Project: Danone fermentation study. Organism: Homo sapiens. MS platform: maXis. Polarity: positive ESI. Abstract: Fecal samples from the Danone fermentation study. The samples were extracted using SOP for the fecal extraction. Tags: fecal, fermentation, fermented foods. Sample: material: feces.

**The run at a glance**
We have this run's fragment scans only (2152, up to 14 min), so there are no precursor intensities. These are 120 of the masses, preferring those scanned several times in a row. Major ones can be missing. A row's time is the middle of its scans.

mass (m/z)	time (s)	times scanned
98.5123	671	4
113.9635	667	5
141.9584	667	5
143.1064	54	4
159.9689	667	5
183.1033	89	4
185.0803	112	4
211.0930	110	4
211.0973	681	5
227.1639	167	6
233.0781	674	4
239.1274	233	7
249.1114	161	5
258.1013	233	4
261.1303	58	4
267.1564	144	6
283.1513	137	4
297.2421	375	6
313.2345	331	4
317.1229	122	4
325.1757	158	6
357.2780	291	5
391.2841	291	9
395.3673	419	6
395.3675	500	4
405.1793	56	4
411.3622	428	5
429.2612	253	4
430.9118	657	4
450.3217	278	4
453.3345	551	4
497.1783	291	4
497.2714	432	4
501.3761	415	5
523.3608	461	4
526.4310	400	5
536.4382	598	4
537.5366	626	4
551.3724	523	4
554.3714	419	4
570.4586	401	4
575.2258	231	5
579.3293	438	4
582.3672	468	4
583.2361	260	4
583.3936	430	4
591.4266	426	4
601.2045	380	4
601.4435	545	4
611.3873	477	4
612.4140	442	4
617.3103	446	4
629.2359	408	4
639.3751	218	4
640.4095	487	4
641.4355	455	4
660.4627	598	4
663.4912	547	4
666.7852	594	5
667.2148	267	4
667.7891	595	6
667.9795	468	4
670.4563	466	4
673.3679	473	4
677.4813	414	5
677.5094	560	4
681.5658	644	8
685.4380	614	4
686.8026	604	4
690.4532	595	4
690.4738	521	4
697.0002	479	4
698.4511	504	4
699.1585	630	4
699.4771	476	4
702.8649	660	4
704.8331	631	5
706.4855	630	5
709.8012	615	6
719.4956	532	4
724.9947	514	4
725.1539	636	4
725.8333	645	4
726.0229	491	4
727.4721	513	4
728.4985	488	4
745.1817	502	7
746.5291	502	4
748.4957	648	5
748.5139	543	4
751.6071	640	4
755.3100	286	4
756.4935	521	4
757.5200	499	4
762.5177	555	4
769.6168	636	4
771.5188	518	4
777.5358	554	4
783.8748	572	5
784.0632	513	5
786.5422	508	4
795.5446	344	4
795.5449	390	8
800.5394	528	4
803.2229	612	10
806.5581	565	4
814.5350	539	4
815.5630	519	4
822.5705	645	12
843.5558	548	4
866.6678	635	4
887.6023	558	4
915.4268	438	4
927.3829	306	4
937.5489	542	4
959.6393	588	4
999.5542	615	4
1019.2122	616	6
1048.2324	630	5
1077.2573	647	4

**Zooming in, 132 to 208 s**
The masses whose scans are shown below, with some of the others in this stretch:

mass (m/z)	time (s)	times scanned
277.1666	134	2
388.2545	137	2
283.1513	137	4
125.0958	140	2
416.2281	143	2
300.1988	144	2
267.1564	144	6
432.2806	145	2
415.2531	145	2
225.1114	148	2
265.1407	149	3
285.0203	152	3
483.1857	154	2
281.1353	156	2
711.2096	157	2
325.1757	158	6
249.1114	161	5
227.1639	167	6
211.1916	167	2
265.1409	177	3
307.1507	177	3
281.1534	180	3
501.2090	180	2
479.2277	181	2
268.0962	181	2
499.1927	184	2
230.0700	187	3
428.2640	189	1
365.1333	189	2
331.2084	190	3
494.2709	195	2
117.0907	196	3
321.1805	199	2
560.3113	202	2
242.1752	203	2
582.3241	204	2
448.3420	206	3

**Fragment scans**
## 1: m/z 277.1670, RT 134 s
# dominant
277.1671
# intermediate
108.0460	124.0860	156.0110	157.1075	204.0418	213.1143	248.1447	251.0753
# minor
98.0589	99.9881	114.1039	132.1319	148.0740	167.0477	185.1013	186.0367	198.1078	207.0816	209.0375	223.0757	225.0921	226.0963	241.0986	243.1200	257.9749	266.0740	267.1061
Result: Fragments with one fitting formula: 157.1075 C6H13N4O+.

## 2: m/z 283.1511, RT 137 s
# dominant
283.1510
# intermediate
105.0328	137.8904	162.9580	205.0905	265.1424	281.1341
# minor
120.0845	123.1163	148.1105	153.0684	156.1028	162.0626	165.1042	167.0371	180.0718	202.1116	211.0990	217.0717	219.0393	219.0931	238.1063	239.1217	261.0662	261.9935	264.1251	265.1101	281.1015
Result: Fragments with one fitting formula: 123.1163 C9H15+.

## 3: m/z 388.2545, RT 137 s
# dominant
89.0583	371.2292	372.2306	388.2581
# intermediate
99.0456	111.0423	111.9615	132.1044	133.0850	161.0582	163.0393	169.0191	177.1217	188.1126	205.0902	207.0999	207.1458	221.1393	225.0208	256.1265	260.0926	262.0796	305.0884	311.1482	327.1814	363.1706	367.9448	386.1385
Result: Tentative composition C16H38NO9+. A better scan would help confirm this.

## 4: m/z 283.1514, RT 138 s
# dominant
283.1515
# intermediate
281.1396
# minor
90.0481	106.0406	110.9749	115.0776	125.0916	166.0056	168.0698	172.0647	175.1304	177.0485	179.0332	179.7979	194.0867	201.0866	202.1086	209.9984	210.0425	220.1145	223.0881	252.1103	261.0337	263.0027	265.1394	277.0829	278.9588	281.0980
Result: Neutral losses: CH5N to 252.1103.

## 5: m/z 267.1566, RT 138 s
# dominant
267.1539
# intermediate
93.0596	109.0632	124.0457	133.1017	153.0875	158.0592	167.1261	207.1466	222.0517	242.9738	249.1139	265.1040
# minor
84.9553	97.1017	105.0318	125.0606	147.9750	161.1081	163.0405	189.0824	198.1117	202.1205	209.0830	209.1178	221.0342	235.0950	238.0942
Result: Fragments with one fitting formula: 97.1017 C7H13+.

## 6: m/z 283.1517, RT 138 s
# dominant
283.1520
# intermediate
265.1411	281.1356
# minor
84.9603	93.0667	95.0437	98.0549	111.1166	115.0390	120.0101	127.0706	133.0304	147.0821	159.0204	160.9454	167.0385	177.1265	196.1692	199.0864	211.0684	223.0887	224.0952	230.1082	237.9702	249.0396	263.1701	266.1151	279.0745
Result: Tentative composition C13H24NaO5+.

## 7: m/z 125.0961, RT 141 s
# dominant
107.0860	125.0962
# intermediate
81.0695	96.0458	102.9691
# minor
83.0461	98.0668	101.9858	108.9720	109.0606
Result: Ion C8H13O+, likely [M+H]+ of C8H12O; structure open.
Structure candidates for C8H12O [M+H]+, most likely first: 0.19 2,3-Dimethyl-2-cyclohexen-1-one, CC1=C(C)C(=O)CCC1 | 0.03 3,5-dimethylcyclohexa-1,3-dien-1-ol, CC1=CC(C)CC(O)=C1 | 0.78 not listed
Peak formulas, by exact mass: 125.0962: C8H13O+ (precursor) | 107.0860: C8H11+ | 81.0695: C6H9+

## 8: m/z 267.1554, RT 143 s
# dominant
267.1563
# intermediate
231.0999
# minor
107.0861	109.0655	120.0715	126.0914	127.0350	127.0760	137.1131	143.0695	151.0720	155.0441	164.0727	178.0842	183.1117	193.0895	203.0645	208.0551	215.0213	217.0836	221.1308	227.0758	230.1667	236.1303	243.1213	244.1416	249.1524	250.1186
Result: Tentative composition C13H24NaO4+. A better scan would help confirm this.

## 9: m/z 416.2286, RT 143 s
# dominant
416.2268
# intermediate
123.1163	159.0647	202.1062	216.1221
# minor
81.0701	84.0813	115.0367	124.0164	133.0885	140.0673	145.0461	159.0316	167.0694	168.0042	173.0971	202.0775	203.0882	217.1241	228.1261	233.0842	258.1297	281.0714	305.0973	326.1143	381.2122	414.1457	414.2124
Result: Ion C20H34NO8+, likely [M+H]+ of C20H33NO8; structure open. A better scan would help confirm this.
Structure candidates for C20H33NO8 [M+H]+, most likely first: 0.10 COC(=O)CCC(=O)OCCN1C(C)(C)CC(OC(=O)CCC(=O)O)CC1(C)C (in silico) | 0.90 not listed
Peak formulas, by exact mass: 416.2268: C20H34NO8+ (precursor) | 216.1221: C10H18NO4+ | 202.0775: C16H10+• | 167.0694: C9H11O3+ | 159.0647: C7H11O4+ | 133.0885: C9H11N+• | 123.1163: C9H15+ | 84.0813: C5H10N+ | 81.0701: C6H9+

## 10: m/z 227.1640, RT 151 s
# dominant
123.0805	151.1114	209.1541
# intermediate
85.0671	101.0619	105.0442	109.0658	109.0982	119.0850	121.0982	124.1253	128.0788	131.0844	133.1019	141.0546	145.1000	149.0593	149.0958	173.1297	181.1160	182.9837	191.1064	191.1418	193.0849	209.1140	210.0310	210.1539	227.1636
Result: Ion formula C13H23O3+; adduct and structure open.
Peak formulas, by exact mass: 227.1636: C13H23O3+ (precursor) | 209.1541: C13H21O2+ | 151.1114: C10H15O+ | 149.0958: C10H13O+ | 141.0546: C7H9O3+ | 133.1019: C10H13+ | 123.0805: C8H11O+ | 119.0850: C9H11+

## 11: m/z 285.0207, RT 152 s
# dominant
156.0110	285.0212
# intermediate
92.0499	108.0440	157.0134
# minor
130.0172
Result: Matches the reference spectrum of Sulfachloropyridazine. Formula C10H9ClN4O2S, ion [M+H]+, structure n1nc(Cl)ccc1NS(=O)(=O)c1ccc(N)cc1. Ambiguous: Sulfaclozine (Nc1ccc(S(=O)(=O)Nc2cncc(Cl)n2)cc1) fits too.
Peak formulas, by exact mass: 285.0212: C10H10ClN4O2S+ (precursor) | 156.0110: C6H6NO2S+ | 130.0172: C4H5ClN3+ | 108.0440: C6H6NO+ | 92.0499: C6H6N+

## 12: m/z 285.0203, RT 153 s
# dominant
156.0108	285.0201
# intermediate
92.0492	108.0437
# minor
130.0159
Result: Best structure, with high confidence: Sulfachloropyridazine, Nc1ccc(S(=O)(=O)Nc2ccc(Cl)nn2)cc1 (C10H9ClN4O2S, [M+H]+).
Structure candidates for C10H9ClN4O2S [M+H]+, most likely first: 0.91 Sulfachloropyridazine, Nc1ccc(S(=O)(=O)Nc2ccc(Cl)nn2)cc1 | 0.04 Sulfaclozine, Nc1ccc(S(=O)(=O)Nc2cncc(Cl)n2)cc1 | 0.05 not listed
Peak formulas, by exact mass: 285.0201: C10H10ClN4O2S+ (precursor) | 156.0108: C6H6NO2S+ (piece *S(=O)(=O)c1ccc(N)cc1) | 130.0159: C4H5ClN3+ (piece *Nc1ccc(Cl)nn1) | 108.0437: C6H6NO+ | 92.0492: C6H6N+ (piece *c1ccc(N)cc1)

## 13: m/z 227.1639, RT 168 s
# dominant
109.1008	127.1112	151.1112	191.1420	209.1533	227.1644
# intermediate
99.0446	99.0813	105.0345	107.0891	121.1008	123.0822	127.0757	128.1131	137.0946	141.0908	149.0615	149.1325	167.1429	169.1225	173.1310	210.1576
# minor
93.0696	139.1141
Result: Ion formula C13H23O3+; adduct and structure open.
Peak formulas, by exact mass: 227.1644: C13H23O3+ (precursor) | 209.1533: C13H21O2+ | 191.1420: C13H19O+ | 169.1225: C10H17O2+ | 167.1429: C11H19O+ | 151.1112: C10H15O+ | 149.1325: C11H17+ | 141.0908: C8H13O2+ | 127.1112: C8H15O+ | 127.0757: C7H11O2+ | 121.1008: C9H13+ | 109.1008: C8H13+ | 99.0813: C6H11O+ | 99.0446: C5H7O2+ | 93.0696: C7H9+

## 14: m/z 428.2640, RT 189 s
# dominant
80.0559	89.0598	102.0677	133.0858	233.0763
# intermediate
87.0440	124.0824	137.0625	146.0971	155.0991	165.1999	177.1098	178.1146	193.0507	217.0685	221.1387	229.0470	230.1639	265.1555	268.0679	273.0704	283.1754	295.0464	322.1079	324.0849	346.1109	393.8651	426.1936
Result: Ion formula C22H38NO7+; adduct and structure open.
Peak formulas, by exact mass: 283.1754: C12H27O7+ | 221.1387: C10H21O5+ | 146.0971: C10H12N+ | 133.0858: C6H13O3+ | 89.0598: C4H9O2+ | 87.0440: C4H7O2+

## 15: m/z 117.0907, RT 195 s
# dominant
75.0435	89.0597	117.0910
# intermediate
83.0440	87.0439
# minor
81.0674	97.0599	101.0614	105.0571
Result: Ion C6H13O2+, likely [M+H]+ of C6H12O2; structure open.
Structure candidates for C6H12O2 [M+H]+, most likely first: 0.37 hexanoate, CCCCCC(=O)O | 0.07 4-Methylvaleric acid, CC(C)CCC(=O)O | 0.04 2-Methylvaleric Acid, CCCC(C)C(=O)O | 0.03 2,2-dimethylbutyric acid, CCC(C)(C)C(=O)O | 0.03 2-ethylbutyric acid, CCC(CC)C(=O)O | 0.46 not listed
Peak formulas, by exact mass: 117.0910: C6H13O2+ (precursor) | 89.0597: C4H9O2+ | 87.0439: C4H7O2+ | 75.0435: C3H7O2+

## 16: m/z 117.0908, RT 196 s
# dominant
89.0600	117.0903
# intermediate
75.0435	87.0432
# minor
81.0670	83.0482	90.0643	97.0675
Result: Ion C6H13O2+, likely [M+H]+ of C6H12O2; structure open.
Structure candidates for C6H12O2 [M+H]+, most likely first: 0.37 hexanoate, CCCCCC(=O)O | 0.07 4-Methylvaleric acid, CC(C)CCC(=O)O | 0.04 2-Methylvaleric Acid, CCCC(C)C(=O)O | 0.03 2,2-dimethylbutyric acid, CCC(C)(C)C(=O)O | 0.03 2-ethylbutyric acid, CCC(CC)C(=O)O | 0.46 not listed
Peak formulas, by exact mass: 117.0903: C6H13O2+ (precursor) | 89.0600: C4H9O2+ | 87.0432: C4H7O2+ | 83.0482: C5H7O+ | 75.0435: C3H7O2+

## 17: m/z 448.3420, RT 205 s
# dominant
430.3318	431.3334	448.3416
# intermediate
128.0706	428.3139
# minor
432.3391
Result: Ion formula C27H46NO4+; adduct and structure open.
Peak formulas, by exact mass: 448.3416: C27H46NO4+ (precursor) | 430.3318: C27H44NO3+ | 128.0706: C6H10NO2+

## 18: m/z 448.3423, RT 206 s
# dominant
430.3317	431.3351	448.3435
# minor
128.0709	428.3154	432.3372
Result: Ion formula C27H46NO4+; adduct and structure open.
Peak formulas, by exact mass: 448.3435: C27H46NO4+ (precursor) | 430.3317: C27H44NO3+ | 128.0709: C6H10NO2+

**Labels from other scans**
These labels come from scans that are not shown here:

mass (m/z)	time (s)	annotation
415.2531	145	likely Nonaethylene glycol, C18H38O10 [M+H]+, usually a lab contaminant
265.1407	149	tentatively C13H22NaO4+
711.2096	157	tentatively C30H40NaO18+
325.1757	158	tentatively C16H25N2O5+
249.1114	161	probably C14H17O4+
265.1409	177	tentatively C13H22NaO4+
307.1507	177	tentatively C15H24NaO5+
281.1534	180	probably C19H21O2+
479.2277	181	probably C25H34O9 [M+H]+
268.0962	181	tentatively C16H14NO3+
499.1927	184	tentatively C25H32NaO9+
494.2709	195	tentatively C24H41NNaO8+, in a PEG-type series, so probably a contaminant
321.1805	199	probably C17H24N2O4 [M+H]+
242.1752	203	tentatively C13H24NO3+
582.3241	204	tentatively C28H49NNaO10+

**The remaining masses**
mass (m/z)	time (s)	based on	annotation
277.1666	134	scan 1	no label
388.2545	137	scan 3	tentatively C16H38NO9+, in a PEG-type series, so probably a contaminant
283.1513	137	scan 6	tentatively C13H24NaO5+
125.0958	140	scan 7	probably C8H12O [M+H]+
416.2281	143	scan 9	probably C20H33NO8 [M+H]+
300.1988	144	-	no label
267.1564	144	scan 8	tentatively C13H24NaO4+
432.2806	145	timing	probably [M+NH4]+ of the molecule that gives 415.2531 (likely Nonaethylene glycol), usually a lab contaminant
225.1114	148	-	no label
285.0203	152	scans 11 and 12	putatively Sulfachloropyridazine or an isomer, C10H9ClN4O2S [M+H]+, often an added standard
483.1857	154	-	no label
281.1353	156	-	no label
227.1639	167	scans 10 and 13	C13H23O3+
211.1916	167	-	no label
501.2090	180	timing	probably [M+Na]+ of the molecule that gives 479.2277 (C25H34O9)
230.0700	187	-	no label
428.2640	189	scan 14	C22H38NO7+
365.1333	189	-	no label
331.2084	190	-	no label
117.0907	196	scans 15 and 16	probably C6H12O2 [M+H]+
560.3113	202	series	probably a PEG-type polymer or detergent, in a series 44.026 Da apart in neutral mass
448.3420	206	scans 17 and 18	C27H46NO4+

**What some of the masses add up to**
- At 145 s, 2 masses probably come from one molecule, likely Nonaethylene glycol (C18H38O10), usually a lab contaminant: 415.2531 [M+H]+ and 432.2806 [M+NH4]+.
- At 181 s, 2 masses probably come from one molecule, C25H34O9: 479.2277 [M+H]+ and 501.2090 [M+Na]+.